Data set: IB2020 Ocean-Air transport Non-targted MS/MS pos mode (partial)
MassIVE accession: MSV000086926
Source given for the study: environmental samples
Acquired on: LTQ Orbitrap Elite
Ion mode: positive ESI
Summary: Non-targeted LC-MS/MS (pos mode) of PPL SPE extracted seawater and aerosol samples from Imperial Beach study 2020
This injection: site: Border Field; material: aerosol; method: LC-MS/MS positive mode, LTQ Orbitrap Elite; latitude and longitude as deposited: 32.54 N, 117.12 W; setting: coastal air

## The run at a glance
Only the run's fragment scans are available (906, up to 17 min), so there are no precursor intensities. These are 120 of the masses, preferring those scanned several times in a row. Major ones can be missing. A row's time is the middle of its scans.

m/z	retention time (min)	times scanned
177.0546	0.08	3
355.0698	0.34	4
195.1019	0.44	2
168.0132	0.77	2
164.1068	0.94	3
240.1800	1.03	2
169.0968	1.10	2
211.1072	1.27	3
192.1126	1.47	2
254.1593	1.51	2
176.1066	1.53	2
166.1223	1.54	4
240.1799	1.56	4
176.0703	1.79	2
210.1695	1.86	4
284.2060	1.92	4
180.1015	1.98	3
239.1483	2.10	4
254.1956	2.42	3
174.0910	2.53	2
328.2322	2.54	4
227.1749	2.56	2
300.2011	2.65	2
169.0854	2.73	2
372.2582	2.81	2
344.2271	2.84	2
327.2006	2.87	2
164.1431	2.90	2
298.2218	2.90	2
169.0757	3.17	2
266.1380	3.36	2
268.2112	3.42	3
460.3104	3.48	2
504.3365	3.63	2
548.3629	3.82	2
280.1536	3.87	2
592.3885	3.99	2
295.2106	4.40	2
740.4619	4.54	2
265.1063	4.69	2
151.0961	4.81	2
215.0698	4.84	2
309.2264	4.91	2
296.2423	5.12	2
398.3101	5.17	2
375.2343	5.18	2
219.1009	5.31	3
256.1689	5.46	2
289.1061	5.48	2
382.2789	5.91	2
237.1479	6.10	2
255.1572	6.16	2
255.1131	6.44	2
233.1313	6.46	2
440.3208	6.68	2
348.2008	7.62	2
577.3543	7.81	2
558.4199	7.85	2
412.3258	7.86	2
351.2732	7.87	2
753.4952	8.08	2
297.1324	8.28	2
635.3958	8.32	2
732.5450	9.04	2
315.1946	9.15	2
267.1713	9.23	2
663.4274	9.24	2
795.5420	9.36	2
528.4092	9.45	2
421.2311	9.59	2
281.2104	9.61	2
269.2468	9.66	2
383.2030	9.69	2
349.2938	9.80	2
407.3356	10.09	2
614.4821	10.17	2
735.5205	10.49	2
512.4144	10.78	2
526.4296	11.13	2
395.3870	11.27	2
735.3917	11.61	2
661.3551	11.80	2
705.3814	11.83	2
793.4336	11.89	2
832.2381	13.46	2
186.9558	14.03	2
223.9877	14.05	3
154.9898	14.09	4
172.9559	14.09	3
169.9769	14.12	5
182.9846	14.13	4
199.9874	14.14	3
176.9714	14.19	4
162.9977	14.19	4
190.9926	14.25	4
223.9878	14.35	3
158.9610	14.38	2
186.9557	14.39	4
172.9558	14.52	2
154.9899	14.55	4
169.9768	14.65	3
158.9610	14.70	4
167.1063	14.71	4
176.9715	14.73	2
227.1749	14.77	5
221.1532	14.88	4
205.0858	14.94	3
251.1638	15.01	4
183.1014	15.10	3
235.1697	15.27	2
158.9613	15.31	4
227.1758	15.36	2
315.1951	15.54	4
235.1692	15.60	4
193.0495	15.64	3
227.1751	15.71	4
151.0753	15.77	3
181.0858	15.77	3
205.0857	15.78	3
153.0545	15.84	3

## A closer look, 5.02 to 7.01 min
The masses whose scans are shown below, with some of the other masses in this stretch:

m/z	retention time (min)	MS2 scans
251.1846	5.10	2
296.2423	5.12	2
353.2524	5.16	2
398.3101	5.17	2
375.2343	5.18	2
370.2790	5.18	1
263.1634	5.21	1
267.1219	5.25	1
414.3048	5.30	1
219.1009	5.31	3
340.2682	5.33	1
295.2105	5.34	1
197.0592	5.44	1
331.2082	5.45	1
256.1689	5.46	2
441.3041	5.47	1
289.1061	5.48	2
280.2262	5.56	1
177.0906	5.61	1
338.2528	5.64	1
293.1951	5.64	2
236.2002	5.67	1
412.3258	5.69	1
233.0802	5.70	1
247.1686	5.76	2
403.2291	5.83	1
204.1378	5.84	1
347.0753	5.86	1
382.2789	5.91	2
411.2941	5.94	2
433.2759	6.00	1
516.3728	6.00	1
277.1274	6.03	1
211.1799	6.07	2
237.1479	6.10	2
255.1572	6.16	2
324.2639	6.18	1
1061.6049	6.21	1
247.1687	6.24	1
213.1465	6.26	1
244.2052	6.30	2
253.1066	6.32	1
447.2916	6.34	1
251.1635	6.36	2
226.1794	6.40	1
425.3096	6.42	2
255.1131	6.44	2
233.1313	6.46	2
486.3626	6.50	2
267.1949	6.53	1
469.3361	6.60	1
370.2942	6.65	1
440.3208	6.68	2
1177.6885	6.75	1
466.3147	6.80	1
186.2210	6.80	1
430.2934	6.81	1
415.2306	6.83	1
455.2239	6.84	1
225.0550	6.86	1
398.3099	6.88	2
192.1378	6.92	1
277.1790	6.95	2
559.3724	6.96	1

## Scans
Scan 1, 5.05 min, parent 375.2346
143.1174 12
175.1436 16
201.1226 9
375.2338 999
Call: Composition C17H36NaO7+; not identified further. This ion alone may not settle the call.

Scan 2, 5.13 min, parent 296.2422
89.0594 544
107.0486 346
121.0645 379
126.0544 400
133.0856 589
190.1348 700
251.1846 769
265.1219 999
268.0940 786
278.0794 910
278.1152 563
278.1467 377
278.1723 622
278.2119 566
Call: Composition C14H34NO5+; not identified further. A better scan would help confirm this.

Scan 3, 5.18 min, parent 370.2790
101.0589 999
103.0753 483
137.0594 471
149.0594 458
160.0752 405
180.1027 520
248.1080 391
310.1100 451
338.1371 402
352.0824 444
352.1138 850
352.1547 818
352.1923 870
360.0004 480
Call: Composition C17H40NO7+; not identified further. This ion alone may not settle the call.

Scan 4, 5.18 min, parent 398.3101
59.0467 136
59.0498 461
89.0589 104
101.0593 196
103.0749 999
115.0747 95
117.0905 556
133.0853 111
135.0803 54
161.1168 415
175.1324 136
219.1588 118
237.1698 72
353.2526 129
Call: C19H44NO7+; most likely C19H40O7 as [M+NH4]+. No structure assigned. Confidence 0.82. Class: Organooxygen compounds.
Peak assignments:
- 59.0498 C3H7O+
- 89.0589 C4H9O2+
- 101.0593 C5H9O2+
- 103.0749 C5H11O2+
- 115.0747 C6H11O2+
- 117.0905 C6H13O2+
- 133.0853 C6H13O3+
- 135.0803 C9H11O+
- 161.1168 C8H17O3+
- 175.1324 C9H19O3+
- 237.1698 C11H25O5+ loss of C8H19NO2
- 353.2526 C17H37O7+ loss of C2H7N

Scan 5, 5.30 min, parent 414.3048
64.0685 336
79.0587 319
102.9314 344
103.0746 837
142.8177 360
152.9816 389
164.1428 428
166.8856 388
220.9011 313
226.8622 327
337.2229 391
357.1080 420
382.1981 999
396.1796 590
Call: Composition C19H44NO8+; not identified further. A better scan would help confirm this.

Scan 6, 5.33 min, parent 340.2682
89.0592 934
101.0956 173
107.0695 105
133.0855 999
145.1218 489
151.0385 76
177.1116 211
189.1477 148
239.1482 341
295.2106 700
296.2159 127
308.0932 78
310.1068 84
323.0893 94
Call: C16H38NO6+; most likely C16H34O6 as [M+NH4]+. No structure assigned. Confidence 0.95. Class: Organooxygen compounds.
Structure candidates for C16H34O6 [M+NH4]+, most likely first:
- CCCCOCCOCCOCCOCCOCCOCC 0.08
- 2-[2-[2-[2-(2-hexoxyethoxy)ethoxy]ethoxy]ethoxy]ethanol, CCCCCCOCCOCCOCCOCCOCCO 0.08
- none of these 0.84
Peak assignments:
- 89.0592 C4H9O2+
- 101.0956 C6H13O+
- 107.0695 C4H11O3+
- 133.0855 C6H13O3+
- 145.1218 C8H17O2+
- 177.1116 C8H17O4+
- 239.1482 C10H23O6+ loss of C6H15N
- 295.2106 C14H31O6+ loss of C2H7N

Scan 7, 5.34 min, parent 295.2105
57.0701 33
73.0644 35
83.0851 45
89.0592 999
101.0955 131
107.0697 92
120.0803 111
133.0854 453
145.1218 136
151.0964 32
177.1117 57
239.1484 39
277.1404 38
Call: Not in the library, but it fragments like Tetraethyleneglycol monobutyl ether (CCCCOCCOCCOCCOCCO) offset by +44.0262 = +C2H4O. 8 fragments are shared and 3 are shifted. Formula C14H30O6, [M+H]+. The scaffold is a hypothesis.
Peak assignments:
- 57.0701 C4H9+
- 73.0644 C4H9O+
- 83.0851 C6H11+
- 89.0592 C4H9O2+
- 101.0955 C6H13O+ loss of C8H18O5
- 107.0697 C4H11O3+ loss of C10H20O3
- 133.0854 C6H13O3+ loss of C8H18O3
- 145.1218 C8H17O2+ loss of C6H14O4
- 151.0964 C6H15O4+ loss of C8H16O2
- 177.1117 C8H17O4+ loss of C6H14O2
- 239.1484 C10H23O6+ loss of C4H8

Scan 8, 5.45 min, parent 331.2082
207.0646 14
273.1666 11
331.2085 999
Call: Ion formula probably C15H32NaO6+. May be an in-source fragment.

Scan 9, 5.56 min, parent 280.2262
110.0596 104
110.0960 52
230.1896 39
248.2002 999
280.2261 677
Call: C17H30NO2+; most likely C17H29NO2 as [M+H]+. No structure assigned. Confidence 0.75.
Peak assignments:
- 110.0596 C6H8NO+ loss of C11H22O
- 110.0960 C7H12N+ loss of C10H18O2
- 248.2002 C16H26NO+ loss of CH4O
- 280.2261 C17H30NO2+ precursor

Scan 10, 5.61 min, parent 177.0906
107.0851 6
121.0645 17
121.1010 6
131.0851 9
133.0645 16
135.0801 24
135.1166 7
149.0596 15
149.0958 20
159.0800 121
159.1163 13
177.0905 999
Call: Composition C11H13O2+; not identified further. Confidence 1.00.
Peak assignments:
- 107.0851 C8H11+ loss of C3H2O2
- 121.0645 C8H9O+ loss of C3H4O
- 121.1010 C9H13+ loss of C2O2
- 131.0851 C10H11+ loss of CH2O2
- 133.0645 C9H9O+ loss of C2H4O
- 135.0801 C9H11O+ loss of C2H2O
- 149.0596 C9H9O2+ loss of C2H4
- 149.0958 C10H13O+ loss of CO
- 159.0800 C11H11O+ loss of H2O
- 177.0905 C11H13O2+ precursor

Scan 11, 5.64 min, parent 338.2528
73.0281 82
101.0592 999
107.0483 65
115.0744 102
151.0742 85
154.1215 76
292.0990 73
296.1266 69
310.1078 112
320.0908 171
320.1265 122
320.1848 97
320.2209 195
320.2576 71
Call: Ion formula probably C16H36NO6+. This ion alone may not settle the call. Confidence 0.86.
Peak assignments:
- 73.0281 C3H5O2+
- 101.0592 C5H9O2+
- 107.0483 C7H7O+
- 115.0744 C6H11O2+
- 151.0742 C9H11O2+
- 154.1215 C9H16NO+

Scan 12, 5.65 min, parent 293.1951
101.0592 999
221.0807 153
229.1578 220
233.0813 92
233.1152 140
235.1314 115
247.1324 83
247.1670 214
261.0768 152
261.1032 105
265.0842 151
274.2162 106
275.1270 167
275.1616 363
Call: Composition C14H29O6+; not identified further.

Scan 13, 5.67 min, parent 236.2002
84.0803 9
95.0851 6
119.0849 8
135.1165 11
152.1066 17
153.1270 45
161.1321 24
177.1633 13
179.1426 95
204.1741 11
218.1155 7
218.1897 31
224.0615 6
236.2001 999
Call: Composition C15H26NO+; not identified further. Confidence 0.95.
Peak assignments:
- 84.0803 C5H10N+ loss of C10H16O
- 95.0851 C7H11+ loss of C8H15NO
- 119.0849 C9H11+ loss of C6H15NO
- 135.1165 C10H15+ loss of C5H11NO
- 152.1066 C9H14NO+ loss of C6H12
- 153.1270 C10H17O+ loss of C5H9N
- 161.1321 C12H17+ loss of C3H9NO
- 177.1633 C13H21+ loss of C2H5NO
- 179.1426 C12H19O+ loss of C3H7N
- 204.1741 C14H22N+ loss of CH4O
- 218.1897 C15H24N+ loss of H2O
- 236.2001 C15H26NO+ precursor

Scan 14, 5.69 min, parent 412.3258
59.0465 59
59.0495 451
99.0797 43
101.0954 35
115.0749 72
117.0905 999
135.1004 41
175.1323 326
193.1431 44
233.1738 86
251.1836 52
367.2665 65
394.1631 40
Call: C20H46NO7+; most likely C20H42O7 as [M+NH4]+. No structure assigned. Confidence 0.85. Class: Organooxygen compounds.
Structure candidates for C20H42O7 [M+NH4]+, most likely first:
- CCOC(C)COC(C)COC(C)COC(C)COC(C)COC(C)CO 0.34
- CCOCC(C)OCC(C)OCC(C)OCC(C)OCC(C)OCC(C)O 0.25
- none of these 0.41
Peak assignments:
- 59.0495 C3H7O+
- 99.0797 C6H11O+
- 115.0749 C6H11O2+
- 117.0905 C6H13O2+
- 135.1004 C6H15O3+
- 175.1323 C9H19O3+
- 193.1431 C9H21O4+
- 251.1836 C12H27O5+ loss of C8H19NO2

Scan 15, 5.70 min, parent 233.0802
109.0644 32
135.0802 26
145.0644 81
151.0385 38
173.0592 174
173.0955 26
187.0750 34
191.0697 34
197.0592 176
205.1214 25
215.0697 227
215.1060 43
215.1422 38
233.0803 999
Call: Composition C13H13O4+; not identified further. Confidence 1.00.
Peak assignments:
- 109.0644 C7H9O+ loss of C6H4O3
- 135.0802 C9H11O+ loss of C4H2O3
- 145.0644 C10H9O+ loss of C3H4O3
- 151.0385 C8H7O3+ loss of C5H6O
- 173.0592 C11H9O2+ loss of C2H4O2
- 187.0750 C12H11O2+ loss of CH2O2
- 191.0697 C11H11O3+ loss of C2H2O
- 197.0592 C13H9O2+ loss of 2 H2O
- 215.0697 C13H11O3+ loss of H2O
- 233.0803 C13H13O4+ precursor

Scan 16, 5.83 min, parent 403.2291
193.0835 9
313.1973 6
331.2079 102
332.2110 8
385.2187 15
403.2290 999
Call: Ion formula probably C18H36NaO8+. Confidence 0.89.
Peak assignments:
- 313.1973 C15H30NaO5+ loss of C3H6O3
- 331.2079 C15H32NaO6+ loss of C3H4O2
- 385.2187 C18H34NaO7+ loss of H2O
- 403.2290 C18H36NaO8+ precursor

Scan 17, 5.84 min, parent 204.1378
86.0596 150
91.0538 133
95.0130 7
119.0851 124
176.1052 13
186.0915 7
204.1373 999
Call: Composition C13H18NO+; not identified further. Confidence 1.00.
Structure candidates for C13H19NO2 [M+H-H2O]+, most likely first:
- 4-(1-phenylpropan-2-ylamino)butanoic acid, CC(Cc1ccccc1)NCCCC(=O)O (in silico) 0.11
- none of these 0.89
Peak assignments:
- 86.0596 C4H8NO+ loss of C9H10
- 91.0538 C7H7+ loss of C6H11NO
- 119.0851 C9H11+ loss of C4H7NO
- 204.1373 C13H18NO+ precursor

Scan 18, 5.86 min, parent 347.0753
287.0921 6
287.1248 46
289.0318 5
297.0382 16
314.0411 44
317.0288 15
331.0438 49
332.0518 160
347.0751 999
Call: Composition C17H15O8+; not identified further. Confidence 1.00. Class: Flavonoids.
Peak assignments:
- 297.0382 C16H9O6+
- 314.0411 C16H10O7+•
- 317.0288 C15H9O8+ loss of C2H6
- 331.0438 C16H11O8+ loss of CH4
- 332.0518 C16H12O8+•
- 347.0751 C17H15O8+ precursor

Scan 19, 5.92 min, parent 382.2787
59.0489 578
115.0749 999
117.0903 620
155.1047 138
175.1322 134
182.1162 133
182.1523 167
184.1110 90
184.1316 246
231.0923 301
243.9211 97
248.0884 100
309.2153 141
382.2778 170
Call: Ion formula probably C18H40NO7+. Confidence 0.82. Class: Organooxygen compounds.
Peak assignments:
- 59.0489 C3H7O+
- 115.0749 C6H11O2+
- 117.0903 C6H13O2+
- 175.1322 C9H19O3+
- 182.1162 C10H16NO2+
- 184.1110 C13H14N+
- 184.1316 C10H18NO2+
- 382.2778 C18H40NO7+ precursor

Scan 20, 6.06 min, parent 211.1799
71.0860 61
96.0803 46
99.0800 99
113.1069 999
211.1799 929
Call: C12H23N2O+; most likely C12H22N2O as [M+H]+. No structure assigned. Confidence 0.92.
Structure candidates for C12H22N2O [M+H]+, most likely first:
- N-(5-cyanopentyl)hexanamide, CCCCCC(=O)NCCCCCC#N 0.34
- CC(C)(C)CC(=O)N1CCC2CNCC21 0.04
- N-(cyclohexylideneamino)hexanamide, CCCCCC(=O)NN=C1CCCCC1 0.04
- none of these 0.58
Peak assignments:
- 71.0860 C5H11+ loss of C7H12N2O
- 96.0803 C6H10N+ loss of C6H13NO
- 99.0800 C6H11O+ loss of C6H12N2
- 113.1069 C6H13N2+ loss of C6H10O
- 211.1799 C12H23N2O+ precursor

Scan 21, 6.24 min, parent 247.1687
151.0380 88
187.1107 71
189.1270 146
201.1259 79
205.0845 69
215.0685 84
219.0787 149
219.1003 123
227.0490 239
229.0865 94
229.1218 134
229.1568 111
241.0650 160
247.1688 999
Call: Composition C16H23O2+; not identified further. A better scan would help confirm this.

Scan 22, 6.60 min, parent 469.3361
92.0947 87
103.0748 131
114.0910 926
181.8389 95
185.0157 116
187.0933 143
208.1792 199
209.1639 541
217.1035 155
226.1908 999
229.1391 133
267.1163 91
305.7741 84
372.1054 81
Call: Ion formula probably C23H49O9+. This ion alone may not settle the call.

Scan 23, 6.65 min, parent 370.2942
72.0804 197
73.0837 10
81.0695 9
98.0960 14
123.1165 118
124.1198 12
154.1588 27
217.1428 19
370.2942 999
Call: Tentative: Methyl 1,2,2,6,6-pentamethyl-4-piperidinyl sebacate (C21H39NO4, [M+H]+), C(CCCCCC(=O)OC1CC(C)(C)N(C)C(C)(C)C1)CCC(=O)OC, or a close isomer.
Peak assignments:
- 72.0804 C4H10N+
- 81.0695 C6H9+
- 98.0960 C6H12N+
- 123.1165 C9H15+
- 154.1588 C10H20N+
- 370.2942 C21H40NO4+ precursor

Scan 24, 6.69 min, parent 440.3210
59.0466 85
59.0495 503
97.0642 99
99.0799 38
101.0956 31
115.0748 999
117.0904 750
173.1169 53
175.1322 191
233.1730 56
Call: C21H46NO8+; most likely C21H42O8 as [M+NH4]+. No structure assigned. Confidence 0.95. Class: Organooxygen compounds.
Structure candidates for C21H42O8 [M+NH4]+, most likely first:
- CC(O)COC(C)COC(C)COC(C)COC(C)COC(C)COCC1CO1 (in silico) 0.13
- none of these 0.87
Peak assignments:
- 59.0495 C3H7O+
- 97.0642 C6H9O+
- 115.0748 C6H11O2+
- 117.0904 C6H13O2+
- 173.1169 C9H17O3+
- 175.1322 C9H19O3+
- 233.1730 C12H25O4+

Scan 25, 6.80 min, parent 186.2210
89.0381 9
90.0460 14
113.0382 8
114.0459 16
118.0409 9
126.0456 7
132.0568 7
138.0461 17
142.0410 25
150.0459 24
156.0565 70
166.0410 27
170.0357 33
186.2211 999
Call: Formula: undetermined. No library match.

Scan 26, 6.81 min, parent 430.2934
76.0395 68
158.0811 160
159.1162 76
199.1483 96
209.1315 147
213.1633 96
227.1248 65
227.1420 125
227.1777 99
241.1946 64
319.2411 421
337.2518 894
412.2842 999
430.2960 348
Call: Composition C26H40NO4+; not identified further. Confidence 1.00. Class: Steroids and steroid derivatives.
Peak assignments:
- 76.0395 C2H6NO2+
- 158.0811 C7H12NO3+
- 159.1162 C12H15+
- 199.1483 C15H19+
- 209.1315 C16H17+
- 213.1633 C16H21+
- 227.1420 C16H19O+
- 227.1777 C17H23+
- 241.1946 C18H25+ loss of C8H15NO4
- 319.2411 C24H31+
- 337.2518 C24H33O+ loss of C2H7NO3
- 412.2842 C26H38NO3+ loss of H2O
- 430.2960 C26H40NO4+ precursor

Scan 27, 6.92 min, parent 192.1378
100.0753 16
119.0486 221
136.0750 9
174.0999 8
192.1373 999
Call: Composition C12H18NO+; not identified further. Confidence 1.00. Class: Benzene and substituted derivatives.
Peak assignments:
- 100.0753 C5H10NO+ loss of C7H8
- 119.0486 C8H7O+ loss of C4H11N
- 192.1373 C12H18NO+ precursor

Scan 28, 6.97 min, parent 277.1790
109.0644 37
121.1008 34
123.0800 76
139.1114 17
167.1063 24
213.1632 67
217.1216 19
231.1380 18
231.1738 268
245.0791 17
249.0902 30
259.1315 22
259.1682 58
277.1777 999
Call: C17H25O3+; most likely C17H24O3 as [M+H]+. No structure assigned. Confidence 0.94.
Structure candidates for C17H24O3 [M+H]+, most likely first:
- 13-Keto-8(14)-Podocarpen-18-oic acid, CC1(C(=O)O)CCCC2(C)C3CCC(=O)C=C3CCC12 0.43
- none of these 0.57
Peak assignments:
- 109.0644 C7H9O+ loss of C10H16O2
- 121.1008 C9H13+ loss of C8H12O3
- 123.0800 C8H11O+ loss of C9H14O2
- 139.1114 C9H15O+ loss of C8H10O2
- 167.1063 C10H15O2+ loss of C7H10O
- 213.1632 C16H21+ loss of CH2O2 + H2O
- 217.1216 C14H17O2+ loss of C3H8O
- 231.1380 C15H19O2+ loss of C2H6O
- 231.1738 C16H23O+ loss of CH2O2
- 259.1682 C17H23O2+ loss of H2O
- 277.1777 C17H25O3+ precursor

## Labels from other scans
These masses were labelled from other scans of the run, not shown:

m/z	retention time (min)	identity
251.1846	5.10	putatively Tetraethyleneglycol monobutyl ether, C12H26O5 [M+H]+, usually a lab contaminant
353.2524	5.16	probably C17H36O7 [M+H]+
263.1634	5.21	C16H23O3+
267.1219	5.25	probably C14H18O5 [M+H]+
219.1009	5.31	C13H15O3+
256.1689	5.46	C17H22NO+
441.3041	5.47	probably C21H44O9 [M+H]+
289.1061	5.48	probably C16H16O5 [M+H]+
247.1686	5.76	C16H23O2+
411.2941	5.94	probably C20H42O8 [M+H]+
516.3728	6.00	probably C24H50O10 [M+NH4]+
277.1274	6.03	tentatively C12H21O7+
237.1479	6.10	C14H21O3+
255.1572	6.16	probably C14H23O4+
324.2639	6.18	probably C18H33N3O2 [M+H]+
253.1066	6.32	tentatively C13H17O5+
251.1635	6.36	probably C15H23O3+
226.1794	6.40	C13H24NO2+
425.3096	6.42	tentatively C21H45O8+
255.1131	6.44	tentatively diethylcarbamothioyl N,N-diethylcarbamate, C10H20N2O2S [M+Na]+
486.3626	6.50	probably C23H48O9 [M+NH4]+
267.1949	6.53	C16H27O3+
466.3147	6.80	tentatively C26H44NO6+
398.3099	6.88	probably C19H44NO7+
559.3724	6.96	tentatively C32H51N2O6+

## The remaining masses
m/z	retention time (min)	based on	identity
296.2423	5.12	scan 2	probably C14H34NO5+
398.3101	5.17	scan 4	probably C19H40O7 [M+NH4]+
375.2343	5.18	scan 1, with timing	probably [M+Na]+ of the molecule that gives 353.2524 (C17H36O7)
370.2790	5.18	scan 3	probably C17H40NO7+
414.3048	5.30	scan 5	probably C19H44NO8+
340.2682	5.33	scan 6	probably C16H34O6 [M+NH4]+
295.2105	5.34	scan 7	probably C14H30O6 [M+H]+
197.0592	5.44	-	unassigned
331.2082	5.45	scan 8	tentatively C15H32NaO6+
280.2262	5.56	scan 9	probably C17H29NO2 [M+H]+
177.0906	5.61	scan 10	C11H13O2+
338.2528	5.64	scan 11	tentatively C16H36NO6+
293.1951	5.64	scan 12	probably C14H29O6+
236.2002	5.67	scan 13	C15H26NO+
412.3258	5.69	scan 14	probably C20H42O7 [M+NH4]+
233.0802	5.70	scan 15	C13H13O4+
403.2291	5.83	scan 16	tentatively C18H36NaO8+
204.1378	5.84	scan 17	C13H18NO+
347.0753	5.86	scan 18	C17H15O8+
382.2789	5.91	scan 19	tentatively C18H40NO7+
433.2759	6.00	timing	probably [M+Na]+ of the molecule that gives 411.2941 (C20H42O8)
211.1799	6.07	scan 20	probably C12H22N2O [M+H]+
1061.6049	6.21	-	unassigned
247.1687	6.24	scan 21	probably C16H23O2+
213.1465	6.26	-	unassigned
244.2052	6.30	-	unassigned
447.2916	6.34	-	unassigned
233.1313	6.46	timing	probably [M+H]+ of the molecule that gives 255.1131 (tentatively diethylcarbamothioyl N,N-diethylcarbamate)
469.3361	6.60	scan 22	tentatively C23H49O9+
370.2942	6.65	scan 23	tentatively Methyl 1,2,2,6,6-pentamethyl-4-piperidinyl sebacate or an isomer, C21H39NO4 [M+H]+, usually a lab contaminant
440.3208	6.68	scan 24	probably C21H42O8 [M+NH4]+
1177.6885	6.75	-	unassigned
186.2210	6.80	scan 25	unassigned
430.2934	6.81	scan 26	C26H40NO4+
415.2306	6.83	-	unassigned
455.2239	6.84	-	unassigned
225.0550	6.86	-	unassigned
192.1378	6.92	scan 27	C12H18NO+
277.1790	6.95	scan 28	probably C17H24O3 [M+H]+

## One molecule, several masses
- At 5.16 min, 2 masses probably come from one molecule, C17H36O7: 353.2524 [M+H]+ and 375.2343 [M+Na]+.
- At 5.94 min, 2 masses probably come from one molecule, C20H42O8: 411.2941 [M+H]+ and 433.2759 [M+Na]+.
- At 6.44 min, 2 masses probably come from one molecule, tentatively diethylcarbamothioyl N,N-diethylcarbamate (C10H20N2O2S): 255.1131 [M+Na]+ and 233.1313 [M+H]+.